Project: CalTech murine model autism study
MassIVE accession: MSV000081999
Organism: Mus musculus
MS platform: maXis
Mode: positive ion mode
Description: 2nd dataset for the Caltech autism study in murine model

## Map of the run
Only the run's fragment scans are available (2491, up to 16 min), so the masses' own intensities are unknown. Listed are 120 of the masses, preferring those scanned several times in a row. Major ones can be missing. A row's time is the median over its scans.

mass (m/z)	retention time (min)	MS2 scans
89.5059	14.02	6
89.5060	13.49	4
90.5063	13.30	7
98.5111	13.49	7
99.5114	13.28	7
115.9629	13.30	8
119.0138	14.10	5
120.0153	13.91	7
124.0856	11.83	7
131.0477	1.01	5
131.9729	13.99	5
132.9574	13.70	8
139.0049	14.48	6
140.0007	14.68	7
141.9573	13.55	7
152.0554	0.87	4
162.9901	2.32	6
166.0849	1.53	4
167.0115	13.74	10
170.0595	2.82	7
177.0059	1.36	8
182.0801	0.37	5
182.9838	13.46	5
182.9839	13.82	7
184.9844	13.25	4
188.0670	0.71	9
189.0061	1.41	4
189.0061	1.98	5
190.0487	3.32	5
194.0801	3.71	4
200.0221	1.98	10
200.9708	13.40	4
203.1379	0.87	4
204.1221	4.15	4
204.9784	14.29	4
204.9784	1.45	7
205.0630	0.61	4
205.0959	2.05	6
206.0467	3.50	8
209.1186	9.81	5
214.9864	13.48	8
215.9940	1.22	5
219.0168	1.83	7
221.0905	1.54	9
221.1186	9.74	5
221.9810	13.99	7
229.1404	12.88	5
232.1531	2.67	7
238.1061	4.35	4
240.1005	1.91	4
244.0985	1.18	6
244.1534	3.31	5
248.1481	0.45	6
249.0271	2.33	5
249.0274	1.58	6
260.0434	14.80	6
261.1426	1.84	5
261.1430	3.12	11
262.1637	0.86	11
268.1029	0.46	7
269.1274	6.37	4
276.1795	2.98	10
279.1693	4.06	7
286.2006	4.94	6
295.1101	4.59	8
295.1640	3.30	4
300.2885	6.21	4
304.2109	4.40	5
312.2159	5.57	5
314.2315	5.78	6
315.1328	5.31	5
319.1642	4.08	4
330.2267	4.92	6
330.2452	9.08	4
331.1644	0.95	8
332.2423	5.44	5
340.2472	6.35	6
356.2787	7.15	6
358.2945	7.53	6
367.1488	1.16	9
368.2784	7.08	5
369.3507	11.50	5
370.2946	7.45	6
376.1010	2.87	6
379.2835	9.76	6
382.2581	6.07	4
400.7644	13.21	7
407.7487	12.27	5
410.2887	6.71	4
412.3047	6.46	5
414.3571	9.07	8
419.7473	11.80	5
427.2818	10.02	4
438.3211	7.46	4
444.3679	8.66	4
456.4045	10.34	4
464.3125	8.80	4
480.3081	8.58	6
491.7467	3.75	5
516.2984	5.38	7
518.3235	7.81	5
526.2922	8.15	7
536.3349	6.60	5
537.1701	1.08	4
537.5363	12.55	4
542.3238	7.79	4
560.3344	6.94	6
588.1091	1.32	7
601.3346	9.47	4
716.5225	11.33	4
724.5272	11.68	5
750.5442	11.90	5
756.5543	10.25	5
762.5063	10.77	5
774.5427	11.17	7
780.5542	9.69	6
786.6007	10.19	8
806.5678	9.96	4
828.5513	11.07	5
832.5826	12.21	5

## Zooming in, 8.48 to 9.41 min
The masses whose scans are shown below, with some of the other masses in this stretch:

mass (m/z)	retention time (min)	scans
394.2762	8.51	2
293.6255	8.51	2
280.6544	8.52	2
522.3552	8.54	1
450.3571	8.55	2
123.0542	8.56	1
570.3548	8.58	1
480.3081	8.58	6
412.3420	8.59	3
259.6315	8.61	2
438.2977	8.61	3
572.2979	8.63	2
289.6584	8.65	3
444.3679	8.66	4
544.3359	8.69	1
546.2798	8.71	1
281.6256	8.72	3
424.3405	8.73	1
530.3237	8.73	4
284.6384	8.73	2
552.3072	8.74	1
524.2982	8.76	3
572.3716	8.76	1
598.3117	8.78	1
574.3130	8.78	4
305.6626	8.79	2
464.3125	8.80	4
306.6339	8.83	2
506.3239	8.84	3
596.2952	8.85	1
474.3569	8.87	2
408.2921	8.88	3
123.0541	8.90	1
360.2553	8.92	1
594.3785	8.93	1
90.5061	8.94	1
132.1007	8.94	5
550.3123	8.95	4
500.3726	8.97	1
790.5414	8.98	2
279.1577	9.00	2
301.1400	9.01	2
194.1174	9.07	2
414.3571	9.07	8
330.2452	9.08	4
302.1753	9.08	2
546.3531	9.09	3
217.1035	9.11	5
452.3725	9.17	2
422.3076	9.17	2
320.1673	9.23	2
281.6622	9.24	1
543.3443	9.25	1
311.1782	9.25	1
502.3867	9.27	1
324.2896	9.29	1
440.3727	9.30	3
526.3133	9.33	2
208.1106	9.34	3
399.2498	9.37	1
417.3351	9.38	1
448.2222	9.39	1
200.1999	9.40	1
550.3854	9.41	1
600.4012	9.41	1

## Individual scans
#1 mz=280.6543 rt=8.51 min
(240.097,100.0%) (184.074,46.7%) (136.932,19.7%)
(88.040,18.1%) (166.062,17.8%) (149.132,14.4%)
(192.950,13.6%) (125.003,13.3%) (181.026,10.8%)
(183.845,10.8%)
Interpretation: Reads as inorganic or metal-containing ion. A better scan would help confirm this. Estimated probability 0.73.

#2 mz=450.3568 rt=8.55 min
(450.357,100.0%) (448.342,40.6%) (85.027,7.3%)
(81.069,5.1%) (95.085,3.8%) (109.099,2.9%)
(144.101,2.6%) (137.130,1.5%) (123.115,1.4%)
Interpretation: Best ion formula, uncertain: C27H48NO4+.

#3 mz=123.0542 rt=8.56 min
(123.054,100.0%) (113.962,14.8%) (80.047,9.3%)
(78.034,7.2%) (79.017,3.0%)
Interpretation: Best ion formula, uncertain: C6H7N2O+. A better scan would help confirm this.

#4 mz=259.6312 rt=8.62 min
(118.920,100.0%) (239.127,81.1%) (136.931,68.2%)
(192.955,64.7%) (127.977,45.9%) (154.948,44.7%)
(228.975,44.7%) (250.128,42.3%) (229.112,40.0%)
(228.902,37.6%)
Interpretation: Reads as inorganic or metal-containing ion. A better scan would help confirm this. Estimated probability 0.78.

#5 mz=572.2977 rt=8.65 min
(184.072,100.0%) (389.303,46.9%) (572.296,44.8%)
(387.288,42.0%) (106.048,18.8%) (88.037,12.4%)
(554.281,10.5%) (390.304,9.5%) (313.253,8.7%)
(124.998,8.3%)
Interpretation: Ion C28H47NO9P+, likely [M+H]+ of C28H46NO9P; structure open. Estimated probability 0.87. Likely class: Glycerophospholipids.
Peaks:
  572.296 C28H47NO9P+ precursor
  554.281 C28H45NO8P+ (loss of H2O)
  389.303 C25H41O3+ (loss of C3H6NO6P)
  387.288 C25H39O3+ (loss of C3H8NO6P)
  313.253 C22H33O+
  184.072 C5H15NO4P+
  124.998 C2H6O4P+

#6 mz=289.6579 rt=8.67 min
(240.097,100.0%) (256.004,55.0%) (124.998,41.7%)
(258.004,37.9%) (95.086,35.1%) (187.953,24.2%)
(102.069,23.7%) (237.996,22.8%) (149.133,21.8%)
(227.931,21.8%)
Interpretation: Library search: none. Formula: undetermined.

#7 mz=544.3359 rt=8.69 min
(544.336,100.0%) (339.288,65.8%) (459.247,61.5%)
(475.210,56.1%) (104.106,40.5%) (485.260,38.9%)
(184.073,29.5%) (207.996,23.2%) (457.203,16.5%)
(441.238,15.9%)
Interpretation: Ion C26H52NNaO7P+, likely [M+Na]+ of C26H52NO7P; structure open. Estimated probability 0.75. Likely class: Glycerophospholipids.
Peaks:
  544.336 C26H52NNaO7P+ precursor
  485.260 C23H43NaO7P+ (loss of C3H9N)
  339.288 C21H39O3+
  207.996 C3H8NNaO6P+
  104.106 C5H14NO+

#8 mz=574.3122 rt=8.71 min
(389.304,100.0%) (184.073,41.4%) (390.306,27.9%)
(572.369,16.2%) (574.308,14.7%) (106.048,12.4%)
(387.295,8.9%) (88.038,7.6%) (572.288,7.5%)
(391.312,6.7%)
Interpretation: Likely the lipid LPS 22:4 (C28H48NO9P, [M+H]+). Estimated probability 0.75.
Peaks:
  574.308 C28H49NO9P+ precursor
  389.304 C25H41O3+ (loss of C3H8NO6P)
  106.048 C3H8NO3+
  88.038 C3H6NO2+

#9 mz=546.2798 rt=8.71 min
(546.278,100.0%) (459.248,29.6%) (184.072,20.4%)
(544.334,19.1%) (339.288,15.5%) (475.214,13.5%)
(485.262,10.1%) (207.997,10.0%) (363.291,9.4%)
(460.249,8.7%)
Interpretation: Likely the lipid LPS 18:1 (C24H46NO9P, [M+Na]+). Estimated probability 0.75.
Peaks:
  546.278 C24H46NNaO9P+ precursor
  485.262 C23H43NaO7P+ (loss of CH3NO2)
  339.288 C21H39O3+
  207.997 C3H8NNaO6P+

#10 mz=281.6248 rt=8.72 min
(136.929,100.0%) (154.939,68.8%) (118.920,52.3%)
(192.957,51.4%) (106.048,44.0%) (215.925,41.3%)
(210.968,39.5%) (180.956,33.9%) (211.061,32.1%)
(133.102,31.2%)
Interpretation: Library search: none. Formula: undetermined.

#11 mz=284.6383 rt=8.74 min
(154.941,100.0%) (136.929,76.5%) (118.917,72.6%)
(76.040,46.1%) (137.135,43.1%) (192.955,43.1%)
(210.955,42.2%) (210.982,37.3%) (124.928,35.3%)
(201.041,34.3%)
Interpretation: Reads as inorganic or metal-containing ion. A better scan would help confirm this. Estimated probability 0.78.

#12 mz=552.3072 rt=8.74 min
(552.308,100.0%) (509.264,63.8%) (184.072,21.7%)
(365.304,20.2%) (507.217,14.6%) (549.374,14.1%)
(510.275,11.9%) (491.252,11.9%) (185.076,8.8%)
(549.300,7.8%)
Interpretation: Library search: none. Formula candidates: C29H47NO7P+ 0.12.

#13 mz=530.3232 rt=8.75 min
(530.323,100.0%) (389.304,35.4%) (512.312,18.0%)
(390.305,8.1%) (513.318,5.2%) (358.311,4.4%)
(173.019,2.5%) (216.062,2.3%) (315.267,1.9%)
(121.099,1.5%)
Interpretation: lysophosphatidylethanolamine; LPE 22:4; C27H48NO7P; [M+H]+.
Peaks:
  530.323 C27H49NO7P+ precursor
  512.312 C27H47NO6P+ (loss of H2O)
  389.304 C25H41O3+ (loss of C2H8NO4P)
  358.311 C24H40NO+ (loss of C3H9O6P)
  315.267 C22H35O+
  216.062 C5H15NO6P+
  173.019 C3H10O6P+
  121.099 C9H13+

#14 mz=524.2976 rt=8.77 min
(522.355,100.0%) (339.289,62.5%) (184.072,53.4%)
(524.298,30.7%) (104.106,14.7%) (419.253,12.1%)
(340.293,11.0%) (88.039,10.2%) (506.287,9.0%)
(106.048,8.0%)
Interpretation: Comes out with scan 9, and together they fit one molecule, C24H46NO9P, as [M+Na]+ there and [M+H]+ here. So this ion is probably C24H47NO9P+.
Peaks:
  524.298 C24H47NO9P+ precursor
  506.287 C24H45NO8P+ (loss of H2O)
  419.253 C21H40O6P+ (loss of C3H7NO3)
  339.289 C21H39O3+ (loss of C3H8NO6P)
  184.072 C5H15NO4P+
  104.106 C5H14NO+
  88.039 C3H6NO2+

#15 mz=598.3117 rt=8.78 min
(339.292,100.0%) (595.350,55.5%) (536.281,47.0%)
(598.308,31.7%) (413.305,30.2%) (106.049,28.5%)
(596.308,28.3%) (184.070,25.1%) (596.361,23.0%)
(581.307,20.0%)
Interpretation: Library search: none. Formula: undetermined. Fragments with one fitting formula: 106.049 C3H8NO3+.

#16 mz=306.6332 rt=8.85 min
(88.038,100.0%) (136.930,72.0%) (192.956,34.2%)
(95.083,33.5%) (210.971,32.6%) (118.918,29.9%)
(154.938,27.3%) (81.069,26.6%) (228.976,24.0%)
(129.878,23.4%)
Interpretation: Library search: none. Formula: undetermined. Fragments with one fitting formula: 88.038 C3H6NO2+, 81.069 C6H9+.

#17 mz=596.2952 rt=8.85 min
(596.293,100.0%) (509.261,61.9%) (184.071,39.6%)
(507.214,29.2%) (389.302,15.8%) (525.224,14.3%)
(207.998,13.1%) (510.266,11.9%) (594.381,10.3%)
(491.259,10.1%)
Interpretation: Elutes with scan 8, and together they fit one molecule, C28H48NO9P, as [M+H]+ there and [M+Na]+ here. Tentatively the lipid LPS 22:4 (C28H48NO9P, [M+Na]+). Estimated probability 0.57.

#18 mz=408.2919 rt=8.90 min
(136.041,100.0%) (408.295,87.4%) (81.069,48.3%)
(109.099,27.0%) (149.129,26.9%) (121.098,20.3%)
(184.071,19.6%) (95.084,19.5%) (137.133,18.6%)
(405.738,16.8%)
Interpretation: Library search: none. Formula candidates: C24H42NO2S+ 0.55. Top candidate: [M+H]+ of C24H41NO2S. Assuming C24H42NO2S+: fragment formulas: 137.133 C10H17+, 136.041 C4H10NO2S+, 109.099 C8H13+, 95.084 C7H11+, 81.069 C6H9+.

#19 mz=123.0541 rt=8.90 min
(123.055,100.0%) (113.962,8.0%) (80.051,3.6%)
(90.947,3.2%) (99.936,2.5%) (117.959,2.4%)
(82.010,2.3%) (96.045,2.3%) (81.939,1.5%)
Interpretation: Composition C6H7N2O+; not identified further. A better scan would help confirm this.

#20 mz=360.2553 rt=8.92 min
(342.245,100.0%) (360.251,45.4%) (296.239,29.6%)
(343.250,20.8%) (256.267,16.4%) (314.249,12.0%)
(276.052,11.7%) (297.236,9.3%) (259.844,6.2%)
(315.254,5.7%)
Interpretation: Best ion formula, uncertain: C19H38NO3S+. Estimated probability 0.60.
Peaks:
  360.251 C19H38NO3S+ precursor
  342.245 C19H36NO2S+ (loss of H2O)
  314.249 C18H36NOS+ (loss of CH2O2)
  296.239 C18H34NS+ (loss of CH2O2 + H2O)

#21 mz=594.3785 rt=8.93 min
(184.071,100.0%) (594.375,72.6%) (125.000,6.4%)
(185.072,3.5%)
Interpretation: Tentatively the lipid PC 21:1;O (C29H56NO9P, [M+H]+). Estimated probability 0.51.
Peaks:
  594.375 C29H57NO9P+ precursor
  184.071 C5H15NO4P+
  125.000 C2H6O4P+

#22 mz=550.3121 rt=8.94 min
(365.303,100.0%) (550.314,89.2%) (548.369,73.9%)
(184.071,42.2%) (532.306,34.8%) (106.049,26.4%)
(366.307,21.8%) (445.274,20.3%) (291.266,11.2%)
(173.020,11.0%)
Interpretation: Tentatively the lipid LPS 20:2 (C26H48NO9P, [M+H]+). Estimated probability 0.58.
Peaks:
  550.314 C26H49NO9P+ precursor
  365.303 C23H41O3+ (loss of C3H8NO6P)
  291.266 C20H35O+
  184.071 C5H15NO4P+
  173.020 C3H10O6P+
  106.049 C3H8NO3+

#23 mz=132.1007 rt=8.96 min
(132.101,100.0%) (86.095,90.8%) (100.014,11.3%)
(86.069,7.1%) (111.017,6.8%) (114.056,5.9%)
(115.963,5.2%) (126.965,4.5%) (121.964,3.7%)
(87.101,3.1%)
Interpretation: Ion C6H14NO2+, likely [M+H]+ of C6H13NO2; structure open. A better scan would help confirm this. Estimated probability 0.88.
Peaks:
  132.101 C6H14NO2+ precursor
  86.095 C5H12N+ (loss of CH2O2)
Candidates for C6H13NO2 [M+H]+, with the chance of each:
  Isoleucine, CCC(C)C(N)C(=O)O, p=25%
  Leucine, CC(C)CC(N)C(=O)O, p=4%
  other, p=71%

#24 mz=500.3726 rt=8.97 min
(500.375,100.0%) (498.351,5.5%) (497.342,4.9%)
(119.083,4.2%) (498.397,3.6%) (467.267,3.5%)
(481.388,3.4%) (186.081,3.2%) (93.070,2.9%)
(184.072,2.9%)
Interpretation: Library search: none. Formula: undetermined. Fragments with one fitting formula: 93.070 C7H9+.

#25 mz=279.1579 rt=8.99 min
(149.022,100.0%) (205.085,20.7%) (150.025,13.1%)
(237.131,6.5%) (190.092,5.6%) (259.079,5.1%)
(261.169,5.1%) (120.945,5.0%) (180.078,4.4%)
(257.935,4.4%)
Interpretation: [M+H]+ of C16H22O4; a weak lead is Dibutyl phthalate, CCCCOC(=O)c1ccccc1C(=O)OCCCC or something close to it. Estimated probability 0.68. Likely class: Benzene and substituted derivatives.
Peaks:
  205.085 C12H13O3+ (loss of C4H10O)
  149.022 C8H5O3+ (loss of C8H18O)
Candidates for C16H22O4 [M+H]+, with the chance of each:
  Dibutyl phthalate, CCCCOC(=O)c1ccccc1C(=O)OCCCC, p=26%
  Butyl isobutyl phthalate, CCCCOC(=O)c1ccccc1C(=O)OCC(C)C, p=13%
  other, p=61%

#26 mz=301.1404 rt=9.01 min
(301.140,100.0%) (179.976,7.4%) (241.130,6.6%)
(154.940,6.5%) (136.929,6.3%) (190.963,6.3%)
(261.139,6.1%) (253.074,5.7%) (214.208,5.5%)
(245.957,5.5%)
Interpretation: Comes out with scan 25, and together they fit one molecule, C16H22O4, as [M+H]+ there and [M+Na]+ here. The ion is then C16H22NaO4+.

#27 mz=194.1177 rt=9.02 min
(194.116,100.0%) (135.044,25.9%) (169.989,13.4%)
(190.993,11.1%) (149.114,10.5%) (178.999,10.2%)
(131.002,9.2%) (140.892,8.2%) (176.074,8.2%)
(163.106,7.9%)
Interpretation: Best ion formula, uncertain: C11H16NO2+. A better scan would help confirm this.

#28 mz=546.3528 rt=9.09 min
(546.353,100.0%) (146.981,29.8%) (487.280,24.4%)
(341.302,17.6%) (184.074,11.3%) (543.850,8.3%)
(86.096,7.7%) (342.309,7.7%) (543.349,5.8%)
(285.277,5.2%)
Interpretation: Tentatively the lipid LPC 18:0 or its isomer PC O-18:0 (C26H54NO7P, [M+Na]+). Estimated probability 0.58.
Peaks:
  546.353 C26H54NNaO7P+ precursor
  487.280 C23H45NaO7P+ (loss of C3H9N)
  341.302 C21H41O3+
  285.277 C18H37O2+
  146.981 C2H5NaO4P+
  86.096 C5H12N+

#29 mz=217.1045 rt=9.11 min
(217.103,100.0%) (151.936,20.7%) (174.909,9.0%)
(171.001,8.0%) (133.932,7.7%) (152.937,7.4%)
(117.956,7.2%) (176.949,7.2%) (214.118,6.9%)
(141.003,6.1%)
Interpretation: Reads as inorganic or metal-containing ion. A better scan would help confirm this. Estimated probability 0.78.

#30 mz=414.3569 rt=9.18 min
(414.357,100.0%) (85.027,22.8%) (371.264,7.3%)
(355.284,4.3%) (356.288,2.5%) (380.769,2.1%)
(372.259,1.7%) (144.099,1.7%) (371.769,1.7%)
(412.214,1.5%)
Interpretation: Level 3: CAR 17:0 | C24H47NO4 | [M+H]+. Branching and the place of the chain on the backbone are not determined.
Peaks:
  414.357 C24H48NO4+ precursor
  355.284 C21H39O4+ (loss of C3H9N)
  85.027 C4H5O2+

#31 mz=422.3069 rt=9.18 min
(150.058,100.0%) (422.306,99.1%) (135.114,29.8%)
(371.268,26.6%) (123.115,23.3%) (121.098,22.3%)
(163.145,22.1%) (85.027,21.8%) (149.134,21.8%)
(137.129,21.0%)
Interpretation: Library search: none. Formula: undetermined.

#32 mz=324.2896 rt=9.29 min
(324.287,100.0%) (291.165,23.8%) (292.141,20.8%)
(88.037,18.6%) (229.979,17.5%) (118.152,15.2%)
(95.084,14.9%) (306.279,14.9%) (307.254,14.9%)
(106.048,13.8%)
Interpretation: Best ion formula, uncertain: C20H38NO2+. Much of the strong signal is not assigned to this ion.

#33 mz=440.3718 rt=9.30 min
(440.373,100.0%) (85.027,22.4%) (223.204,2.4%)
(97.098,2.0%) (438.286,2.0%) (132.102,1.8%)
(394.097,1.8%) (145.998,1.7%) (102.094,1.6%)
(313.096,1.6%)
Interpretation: Best ion formula, uncertain: C26H50NO4+. Estimated probability 0.73.
Peaks:
  440.373 C26H50NO4+ precursor
  223.204 C15H27O+
  132.102 C6H14NO2+
  85.027 C4H5O2+

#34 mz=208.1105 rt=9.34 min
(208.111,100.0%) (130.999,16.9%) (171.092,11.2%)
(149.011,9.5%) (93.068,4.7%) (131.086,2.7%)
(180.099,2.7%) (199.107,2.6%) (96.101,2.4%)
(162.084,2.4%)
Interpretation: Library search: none. Formula: undetermined. Fragments with one fitting formula: 131.086 C10H11+.

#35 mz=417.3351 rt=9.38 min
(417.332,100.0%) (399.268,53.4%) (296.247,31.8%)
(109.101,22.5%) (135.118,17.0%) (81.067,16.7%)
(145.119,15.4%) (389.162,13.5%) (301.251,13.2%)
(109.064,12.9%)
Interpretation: Best ion formula, uncertain: C27H45O3+.

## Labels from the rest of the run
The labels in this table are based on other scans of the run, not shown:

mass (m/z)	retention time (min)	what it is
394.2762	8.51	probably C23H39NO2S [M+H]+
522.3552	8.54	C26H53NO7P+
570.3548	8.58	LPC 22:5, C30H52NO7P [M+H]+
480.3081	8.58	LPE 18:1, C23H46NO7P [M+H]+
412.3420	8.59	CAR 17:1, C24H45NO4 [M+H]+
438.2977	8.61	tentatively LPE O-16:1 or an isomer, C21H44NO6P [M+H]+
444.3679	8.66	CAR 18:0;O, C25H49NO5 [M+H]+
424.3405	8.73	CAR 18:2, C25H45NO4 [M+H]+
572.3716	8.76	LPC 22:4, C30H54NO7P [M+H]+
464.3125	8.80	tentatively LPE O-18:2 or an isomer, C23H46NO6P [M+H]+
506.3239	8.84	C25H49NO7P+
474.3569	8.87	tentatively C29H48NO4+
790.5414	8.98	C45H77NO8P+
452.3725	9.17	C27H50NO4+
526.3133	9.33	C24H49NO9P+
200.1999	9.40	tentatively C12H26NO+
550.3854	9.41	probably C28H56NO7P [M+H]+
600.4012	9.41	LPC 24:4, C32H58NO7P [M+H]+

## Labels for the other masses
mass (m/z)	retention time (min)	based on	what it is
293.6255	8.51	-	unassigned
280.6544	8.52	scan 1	probably an inorganic or metal-containing ion
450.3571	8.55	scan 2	tentatively C27H48NO4+
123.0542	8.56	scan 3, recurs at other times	tentatively C6H7N2O+ (perhaps background, or a peak's tail)
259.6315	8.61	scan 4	probably an inorganic or metal-containing ion
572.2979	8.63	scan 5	probably C28H46NO9P [M+H]+
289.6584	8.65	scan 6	unassigned
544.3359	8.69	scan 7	probably C26H52NO7P [M+Na]+
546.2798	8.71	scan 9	likely LPS 18:1, C24H46NO9P [M+Na]+
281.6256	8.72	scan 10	unassigned
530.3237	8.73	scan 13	LPE 22:4, C27H48NO7P [M+H]+
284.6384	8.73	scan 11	probably an inorganic or metal-containing ion
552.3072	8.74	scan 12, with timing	probably [M+Na]+ of the molecule that gives 530.3237 (LPE 22:4)
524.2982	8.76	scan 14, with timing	probably [M+H]+ of the molecule that gives 546.2798 (likely LPS 18:1)
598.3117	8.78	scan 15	unassigned
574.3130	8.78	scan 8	likely LPS 22:4, C28H48NO9P [M+H]+
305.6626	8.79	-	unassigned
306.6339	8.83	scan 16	unassigned
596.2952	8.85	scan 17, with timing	probably [M+Na]+ of the molecule that gives 574.3130 (likely LPS 22:4)
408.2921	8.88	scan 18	unassigned
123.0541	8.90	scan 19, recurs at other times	probably C6H7N2O+ (perhaps background, or a peak's tail)
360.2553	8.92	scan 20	tentatively C19H38NO3S+
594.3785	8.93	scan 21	tentatively PC 21:1;O, C29H56NO9P [M+H]+
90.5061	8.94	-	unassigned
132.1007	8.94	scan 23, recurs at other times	probably C6H13NO2 [M+H]+ (perhaps background, or a peak's tail)
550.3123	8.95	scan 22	tentatively LPS 20:2, C26H48NO9P [M+H]+
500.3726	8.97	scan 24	unassigned
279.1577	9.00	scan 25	tentatively Dibutyl phthalate or an isomer, C16H22O4 [M+H]+, usually a lab contaminant
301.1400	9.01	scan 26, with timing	probably [M+Na]+ of the molecule that gives 279.1577 (tentatively Dibutyl phthalate or an isomer), usually a lab contaminant
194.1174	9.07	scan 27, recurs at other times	tentatively C11H16NO2+ (perhaps background, or a peak's tail)
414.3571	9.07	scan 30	CAR 17:0, C24H47NO4 [M+H]+
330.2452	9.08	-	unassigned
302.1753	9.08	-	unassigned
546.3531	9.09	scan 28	tentatively LPC 18:0 or its isomer PC O-18:0, C26H54NO7P [M+Na]+
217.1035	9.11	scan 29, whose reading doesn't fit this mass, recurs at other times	unassigned (perhaps background, or a peak's tail)
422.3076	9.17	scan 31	unassigned
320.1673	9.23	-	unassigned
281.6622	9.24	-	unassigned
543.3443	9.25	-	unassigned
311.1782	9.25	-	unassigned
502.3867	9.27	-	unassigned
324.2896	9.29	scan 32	tentatively C20H38NO2+ (the spectrum may be mixed)
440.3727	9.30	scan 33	tentatively C26H50NO4+
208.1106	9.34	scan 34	unassigned
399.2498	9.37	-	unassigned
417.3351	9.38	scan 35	tentatively C27H45O3+
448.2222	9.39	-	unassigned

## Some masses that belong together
- At 8.71 min, 2 masses probably come from one molecule, likely LPS 18:1 (C24H46NO9P): 546.2798 [M+Na]+ and 524.2982 [M+H]+.
- At 8.73 min, 2 masses probably come from one molecule, LPE 22:4 (C27H48NO7P): 530.3237 [M+H]+ and 552.3072 [M+Na]+.
- At 8.78 min, 2 masses probably come from one molecule, likely LPS 22:4 (C28H48NO9P): 574.3130 [M+H]+ and 596.2952 [M+Na]+.
- At 9.00 min, 2 masses probably come from one molecule, tentatively Dibutyl phthalate or an isomer (C16H22O4), usually a lab contaminant: 279.1577 [M+H]+ and 301.1400 [M+Na]+.